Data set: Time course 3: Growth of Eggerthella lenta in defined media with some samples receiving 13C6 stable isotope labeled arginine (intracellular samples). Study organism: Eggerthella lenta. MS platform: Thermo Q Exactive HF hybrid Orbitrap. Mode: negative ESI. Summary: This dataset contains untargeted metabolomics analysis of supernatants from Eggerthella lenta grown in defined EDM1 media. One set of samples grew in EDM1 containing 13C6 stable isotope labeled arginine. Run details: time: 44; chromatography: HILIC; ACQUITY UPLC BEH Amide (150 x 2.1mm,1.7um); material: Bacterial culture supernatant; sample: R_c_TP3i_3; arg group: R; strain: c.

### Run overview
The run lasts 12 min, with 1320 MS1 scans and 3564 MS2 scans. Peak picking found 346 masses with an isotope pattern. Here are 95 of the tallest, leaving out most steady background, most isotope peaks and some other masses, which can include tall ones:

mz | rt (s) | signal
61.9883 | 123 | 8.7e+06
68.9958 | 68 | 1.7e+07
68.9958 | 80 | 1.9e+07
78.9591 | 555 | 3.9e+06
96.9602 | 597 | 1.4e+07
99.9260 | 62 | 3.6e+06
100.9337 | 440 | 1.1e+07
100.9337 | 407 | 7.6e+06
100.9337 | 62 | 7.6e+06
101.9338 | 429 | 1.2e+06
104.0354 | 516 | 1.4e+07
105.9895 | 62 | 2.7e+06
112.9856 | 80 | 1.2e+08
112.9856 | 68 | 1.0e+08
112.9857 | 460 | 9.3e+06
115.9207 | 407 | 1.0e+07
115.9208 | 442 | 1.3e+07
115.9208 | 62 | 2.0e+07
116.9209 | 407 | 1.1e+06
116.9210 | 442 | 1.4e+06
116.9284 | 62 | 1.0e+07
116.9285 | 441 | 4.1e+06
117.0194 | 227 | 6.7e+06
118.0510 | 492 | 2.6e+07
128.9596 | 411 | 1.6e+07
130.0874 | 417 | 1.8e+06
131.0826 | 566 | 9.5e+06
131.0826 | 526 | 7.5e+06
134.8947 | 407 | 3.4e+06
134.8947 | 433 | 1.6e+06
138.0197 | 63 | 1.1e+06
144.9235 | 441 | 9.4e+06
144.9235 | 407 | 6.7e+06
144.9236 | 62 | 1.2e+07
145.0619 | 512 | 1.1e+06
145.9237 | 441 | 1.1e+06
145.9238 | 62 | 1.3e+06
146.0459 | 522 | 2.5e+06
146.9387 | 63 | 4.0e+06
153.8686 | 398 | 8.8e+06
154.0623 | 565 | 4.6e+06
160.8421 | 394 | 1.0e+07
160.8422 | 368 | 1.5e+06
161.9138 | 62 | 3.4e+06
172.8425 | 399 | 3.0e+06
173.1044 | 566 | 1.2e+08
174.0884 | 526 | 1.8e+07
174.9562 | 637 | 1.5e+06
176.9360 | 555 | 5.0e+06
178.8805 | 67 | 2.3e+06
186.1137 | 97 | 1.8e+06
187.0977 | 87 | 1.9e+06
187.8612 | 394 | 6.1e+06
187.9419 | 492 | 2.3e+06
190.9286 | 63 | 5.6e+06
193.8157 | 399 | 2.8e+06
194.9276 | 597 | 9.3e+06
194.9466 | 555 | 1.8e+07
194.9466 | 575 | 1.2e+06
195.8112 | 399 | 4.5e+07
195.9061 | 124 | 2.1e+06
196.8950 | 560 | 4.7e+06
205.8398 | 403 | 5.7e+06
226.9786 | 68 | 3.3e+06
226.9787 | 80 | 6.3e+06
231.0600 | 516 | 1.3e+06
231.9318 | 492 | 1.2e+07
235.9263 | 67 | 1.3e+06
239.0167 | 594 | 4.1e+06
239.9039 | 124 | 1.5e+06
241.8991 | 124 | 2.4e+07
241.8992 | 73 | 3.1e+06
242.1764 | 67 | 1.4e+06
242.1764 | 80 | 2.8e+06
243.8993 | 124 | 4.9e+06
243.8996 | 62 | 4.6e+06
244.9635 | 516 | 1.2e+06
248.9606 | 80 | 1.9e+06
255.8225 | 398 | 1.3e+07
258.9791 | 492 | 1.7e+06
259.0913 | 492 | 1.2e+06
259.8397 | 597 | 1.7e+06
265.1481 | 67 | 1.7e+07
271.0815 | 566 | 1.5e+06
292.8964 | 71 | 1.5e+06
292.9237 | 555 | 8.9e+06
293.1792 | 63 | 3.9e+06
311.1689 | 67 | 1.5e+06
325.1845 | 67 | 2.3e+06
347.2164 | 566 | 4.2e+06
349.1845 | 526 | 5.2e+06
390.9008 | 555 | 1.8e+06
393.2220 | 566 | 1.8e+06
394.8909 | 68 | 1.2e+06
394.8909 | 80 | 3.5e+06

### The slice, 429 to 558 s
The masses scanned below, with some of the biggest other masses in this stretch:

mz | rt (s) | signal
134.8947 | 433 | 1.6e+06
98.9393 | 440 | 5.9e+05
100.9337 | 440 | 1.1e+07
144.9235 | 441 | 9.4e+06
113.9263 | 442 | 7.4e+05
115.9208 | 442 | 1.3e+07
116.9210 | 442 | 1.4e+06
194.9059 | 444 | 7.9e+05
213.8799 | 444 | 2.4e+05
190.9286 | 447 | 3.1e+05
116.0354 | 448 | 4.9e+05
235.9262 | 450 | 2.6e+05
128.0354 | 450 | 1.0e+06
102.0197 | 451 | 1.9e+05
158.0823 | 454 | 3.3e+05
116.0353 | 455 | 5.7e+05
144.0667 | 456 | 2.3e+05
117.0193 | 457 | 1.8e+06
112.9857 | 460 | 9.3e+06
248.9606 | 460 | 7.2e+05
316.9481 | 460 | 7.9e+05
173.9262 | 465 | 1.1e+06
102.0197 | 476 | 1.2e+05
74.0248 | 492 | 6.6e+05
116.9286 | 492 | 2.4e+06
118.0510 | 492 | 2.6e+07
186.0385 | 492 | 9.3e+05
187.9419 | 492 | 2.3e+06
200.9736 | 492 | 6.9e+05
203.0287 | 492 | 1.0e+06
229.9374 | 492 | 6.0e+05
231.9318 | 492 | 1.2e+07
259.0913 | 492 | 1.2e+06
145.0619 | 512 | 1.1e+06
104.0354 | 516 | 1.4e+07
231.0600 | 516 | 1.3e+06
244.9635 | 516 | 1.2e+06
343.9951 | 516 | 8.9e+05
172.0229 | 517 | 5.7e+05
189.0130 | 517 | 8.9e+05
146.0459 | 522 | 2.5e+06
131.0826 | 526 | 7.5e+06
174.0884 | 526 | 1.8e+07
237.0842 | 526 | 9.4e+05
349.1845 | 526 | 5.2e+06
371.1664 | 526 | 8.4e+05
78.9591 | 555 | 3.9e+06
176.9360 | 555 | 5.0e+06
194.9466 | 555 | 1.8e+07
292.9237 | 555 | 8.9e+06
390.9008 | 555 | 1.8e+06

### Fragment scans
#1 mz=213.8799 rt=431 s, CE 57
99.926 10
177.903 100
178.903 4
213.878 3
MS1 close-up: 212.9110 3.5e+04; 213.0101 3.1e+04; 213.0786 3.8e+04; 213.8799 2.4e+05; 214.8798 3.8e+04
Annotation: Likely inorganic or metal-containing ion. (p = 0.80)

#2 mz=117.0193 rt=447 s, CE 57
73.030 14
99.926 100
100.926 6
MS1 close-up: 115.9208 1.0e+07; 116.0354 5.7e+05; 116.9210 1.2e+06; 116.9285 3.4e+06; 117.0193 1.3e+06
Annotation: Ion formula C4H5O4-; adduct and structure open. The spectrum may be mixed.

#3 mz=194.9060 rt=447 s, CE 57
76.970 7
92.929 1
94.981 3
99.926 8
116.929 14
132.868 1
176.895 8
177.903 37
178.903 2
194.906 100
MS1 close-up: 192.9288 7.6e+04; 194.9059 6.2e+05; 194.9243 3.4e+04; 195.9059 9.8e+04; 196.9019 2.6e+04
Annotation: Likely inorganic or metal-containing ion. (p = 0.80)

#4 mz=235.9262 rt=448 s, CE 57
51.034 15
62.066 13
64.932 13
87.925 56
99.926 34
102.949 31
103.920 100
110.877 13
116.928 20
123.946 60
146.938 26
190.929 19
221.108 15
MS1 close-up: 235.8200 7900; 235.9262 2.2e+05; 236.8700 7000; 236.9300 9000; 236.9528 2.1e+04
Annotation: Likely inorganic or metal-containing ion. (p = 0.80)

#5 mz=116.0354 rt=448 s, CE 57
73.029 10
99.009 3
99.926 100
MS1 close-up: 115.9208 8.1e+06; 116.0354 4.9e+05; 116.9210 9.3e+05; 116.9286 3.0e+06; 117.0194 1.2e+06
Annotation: Ion formula C4H6NO3-; adduct and structure open. Some main peaks are unassigned, so the spectrum may be mixed. The spectrum may be mixed.

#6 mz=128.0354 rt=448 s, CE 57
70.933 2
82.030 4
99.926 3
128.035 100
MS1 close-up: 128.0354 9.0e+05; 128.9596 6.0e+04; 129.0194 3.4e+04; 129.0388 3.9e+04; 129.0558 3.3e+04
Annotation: Ion formula C5H6NO3-; adduct and structure open.

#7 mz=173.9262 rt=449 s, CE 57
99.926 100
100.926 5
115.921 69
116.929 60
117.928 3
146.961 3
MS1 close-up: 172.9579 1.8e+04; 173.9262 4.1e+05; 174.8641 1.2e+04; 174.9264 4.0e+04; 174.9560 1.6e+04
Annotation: Likely inorganic or metal-containing ion. (p = 0.80)

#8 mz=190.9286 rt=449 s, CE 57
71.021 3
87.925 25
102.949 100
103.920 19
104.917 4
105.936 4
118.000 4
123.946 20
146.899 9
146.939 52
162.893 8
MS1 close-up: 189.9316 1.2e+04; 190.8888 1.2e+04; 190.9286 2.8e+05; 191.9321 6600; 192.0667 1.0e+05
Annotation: Likely inorganic or metal-containing ion. (p = 0.80)

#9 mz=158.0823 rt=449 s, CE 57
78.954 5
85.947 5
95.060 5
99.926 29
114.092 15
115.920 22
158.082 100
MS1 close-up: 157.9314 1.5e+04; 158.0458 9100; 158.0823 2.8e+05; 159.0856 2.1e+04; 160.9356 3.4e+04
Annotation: Likely inorganic or metal-containing ion. (p = 0.80)

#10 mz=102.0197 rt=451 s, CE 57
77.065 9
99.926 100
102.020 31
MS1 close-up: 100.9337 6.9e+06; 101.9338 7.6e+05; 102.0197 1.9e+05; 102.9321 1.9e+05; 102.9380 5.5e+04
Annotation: Ion formula C3H4NO3-; adduct and structure open. A better scan would help confirm this. The spectrum may be mixed.

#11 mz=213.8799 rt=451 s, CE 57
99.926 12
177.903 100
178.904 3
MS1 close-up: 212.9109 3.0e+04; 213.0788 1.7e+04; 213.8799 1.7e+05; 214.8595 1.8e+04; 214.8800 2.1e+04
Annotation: Likely inorganic or metal-containing ion. (p = 0.80)

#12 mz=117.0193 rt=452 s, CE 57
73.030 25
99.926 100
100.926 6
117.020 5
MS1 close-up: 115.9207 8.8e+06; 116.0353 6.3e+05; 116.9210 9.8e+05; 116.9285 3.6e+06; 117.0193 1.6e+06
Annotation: Ion formula C4H5O4-; adduct and structure open. The spectrum may be mixed.

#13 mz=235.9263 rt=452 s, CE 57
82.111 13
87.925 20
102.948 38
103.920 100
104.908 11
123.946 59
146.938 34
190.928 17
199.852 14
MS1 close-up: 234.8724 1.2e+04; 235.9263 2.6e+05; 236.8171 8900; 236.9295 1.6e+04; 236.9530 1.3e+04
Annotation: Likely inorganic or metal-containing ion. (p = 0.80)

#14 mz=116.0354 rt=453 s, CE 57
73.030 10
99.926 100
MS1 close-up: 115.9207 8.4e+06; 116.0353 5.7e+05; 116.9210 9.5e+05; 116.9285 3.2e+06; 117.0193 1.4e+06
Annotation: Ion formula C4H6NO3-; adduct and structure open. Some main peaks are unassigned, so the spectrum may be mixed. The spectrum may be mixed.

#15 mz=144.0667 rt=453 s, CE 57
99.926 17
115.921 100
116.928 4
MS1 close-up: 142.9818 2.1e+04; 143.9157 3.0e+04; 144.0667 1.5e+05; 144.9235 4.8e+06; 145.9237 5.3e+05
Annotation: Tentative composition C6H10NO3-. May be an in-source fragment. Some main peaks are unassigned, so the spectrum may be mixed.

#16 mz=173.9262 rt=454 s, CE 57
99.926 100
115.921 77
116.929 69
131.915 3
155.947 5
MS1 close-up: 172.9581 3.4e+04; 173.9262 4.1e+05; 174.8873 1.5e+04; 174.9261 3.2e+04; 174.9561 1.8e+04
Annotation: Likely metal adduct ion. (p = 0.86)

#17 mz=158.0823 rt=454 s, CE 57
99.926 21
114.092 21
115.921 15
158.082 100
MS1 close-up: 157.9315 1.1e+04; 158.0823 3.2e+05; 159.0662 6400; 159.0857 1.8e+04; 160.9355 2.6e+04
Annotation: Likely formula C7H13NO3 ([M-H]-, ion C7H12NO3-).

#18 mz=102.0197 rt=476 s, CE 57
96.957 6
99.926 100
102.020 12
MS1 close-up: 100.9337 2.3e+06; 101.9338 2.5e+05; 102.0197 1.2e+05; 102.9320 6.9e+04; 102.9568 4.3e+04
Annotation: Ion formula C3H4NO3-; adduct and structure open. A better scan would help confirm this. The spectrum may be mixed.

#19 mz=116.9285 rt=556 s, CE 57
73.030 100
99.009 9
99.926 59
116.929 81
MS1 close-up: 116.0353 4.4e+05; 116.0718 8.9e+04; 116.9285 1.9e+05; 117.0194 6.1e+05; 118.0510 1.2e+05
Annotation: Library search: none. Formula: undetermined. The spectrum may be mixed.

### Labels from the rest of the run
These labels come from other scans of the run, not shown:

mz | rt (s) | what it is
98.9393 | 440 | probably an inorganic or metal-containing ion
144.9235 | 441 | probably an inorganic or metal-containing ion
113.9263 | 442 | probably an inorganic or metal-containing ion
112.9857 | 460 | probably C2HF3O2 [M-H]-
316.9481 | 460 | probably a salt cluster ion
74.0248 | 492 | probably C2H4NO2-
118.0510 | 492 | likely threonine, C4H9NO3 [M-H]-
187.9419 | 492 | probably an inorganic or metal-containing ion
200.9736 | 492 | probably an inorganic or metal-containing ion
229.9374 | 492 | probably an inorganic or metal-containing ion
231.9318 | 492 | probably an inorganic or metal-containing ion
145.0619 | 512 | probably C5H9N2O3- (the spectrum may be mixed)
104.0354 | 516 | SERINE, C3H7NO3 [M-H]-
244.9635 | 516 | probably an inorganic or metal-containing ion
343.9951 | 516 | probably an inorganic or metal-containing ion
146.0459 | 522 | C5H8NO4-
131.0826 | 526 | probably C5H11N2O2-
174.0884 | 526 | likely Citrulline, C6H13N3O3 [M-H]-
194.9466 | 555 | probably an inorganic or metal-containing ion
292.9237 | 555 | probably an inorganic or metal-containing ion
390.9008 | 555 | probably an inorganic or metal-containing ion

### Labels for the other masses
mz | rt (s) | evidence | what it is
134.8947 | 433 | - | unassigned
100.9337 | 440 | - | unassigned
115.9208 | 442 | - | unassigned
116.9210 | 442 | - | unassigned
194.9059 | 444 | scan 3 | probably an inorganic or metal-containing ion
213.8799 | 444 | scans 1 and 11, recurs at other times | probably an inorganic or metal-containing ion (perhaps background, or a peak's tail)
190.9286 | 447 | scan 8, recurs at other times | probably an inorganic or metal-containing ion (perhaps background, or a peak's tail)
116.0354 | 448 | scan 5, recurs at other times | probably C4H6NO3- (the spectrum may be mixed) (perhaps background, or a peak's tail)
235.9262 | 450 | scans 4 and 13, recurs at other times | probably an inorganic or metal-containing ion (perhaps background, or a peak's tail)
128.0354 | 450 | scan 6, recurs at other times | probably C5H6NO3- (perhaps background, or a peak's tail)
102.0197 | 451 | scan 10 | probably C3H4NO3- (the spectrum may be mixed)
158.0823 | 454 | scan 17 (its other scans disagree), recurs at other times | probably C7H13NO3 [M-H]- (perhaps background, or a peak's tail)
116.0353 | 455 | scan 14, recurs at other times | probably C4H6NO3- (the spectrum may be mixed) (perhaps background, or a peak's tail)
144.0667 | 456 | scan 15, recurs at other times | tentatively C6H10NO3- (the spectrum may be mixed) (perhaps background, or a peak's tail)
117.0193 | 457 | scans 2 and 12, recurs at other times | probably C4H5O4- (the spectrum may be mixed) (perhaps background, or a peak's tail)
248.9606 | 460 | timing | probably [2M+Na-2H]- of the molecule that gives 112.9857 (C2HF3O2)
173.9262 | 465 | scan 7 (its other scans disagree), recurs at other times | probably an inorganic or metal-containing ion (perhaps background, or a peak's tail)
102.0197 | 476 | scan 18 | probably C3H4NO3- (the spectrum may be mixed)
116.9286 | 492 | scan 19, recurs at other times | unassigned (perhaps background, or a peak's tail)
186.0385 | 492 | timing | probably [M-H+HCOONa]- of the molecule that gives 118.0510 (likely threonine)
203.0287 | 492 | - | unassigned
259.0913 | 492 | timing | probably [2M+Na-2H]- of the molecule that gives 118.0510 (likely threonine)
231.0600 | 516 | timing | probably [2M+Na-2H]- of the molecule that gives 104.0354 (SERINE)
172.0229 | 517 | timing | probably [M-H+HCOONa]- of the molecule that gives 104.0354 (SERINE)
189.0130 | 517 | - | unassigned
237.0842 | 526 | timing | probably [M+NO3]- of the molecule that gives 174.0884 (likely Citrulline)
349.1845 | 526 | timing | probably [2M-H]- of the molecule that gives 174.0884 (likely Citrulline)
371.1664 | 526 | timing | probably [2M+Na-2H]- of the molecule that gives 174.0884 (likely Citrulline)
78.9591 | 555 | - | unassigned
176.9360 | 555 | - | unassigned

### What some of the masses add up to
- At 460 s, 2 masses probably come from one molecule, C2HF3O2: 112.9857 [M-H]- and 248.9606 [2M+Na-2H]-.
- At 492 s, 3 masses probably come from one molecule, likely threonine (C4H9NO3): 118.0510 [M-H]-, 186.0385 [M-H+HCOONa]- and 259.0913 [2M+Na-2H]-.
- At 516 s, 3 masses probably come from one molecule, SERINE (C3H7NO3): 104.0354 [M-H]-, 172.0229 [M-H+HCOONa]- and 231.0600 [2M+Na-2H]-.
- At 526 s, 4 masses probably come from one molecule, likely Citrulline (C6H13N3O3): 174.0884 [M-H]-, 237.0842 [M+NO3]-, 349.1845 [2M-H]- and 371.1664 [2M+Na-2H]-.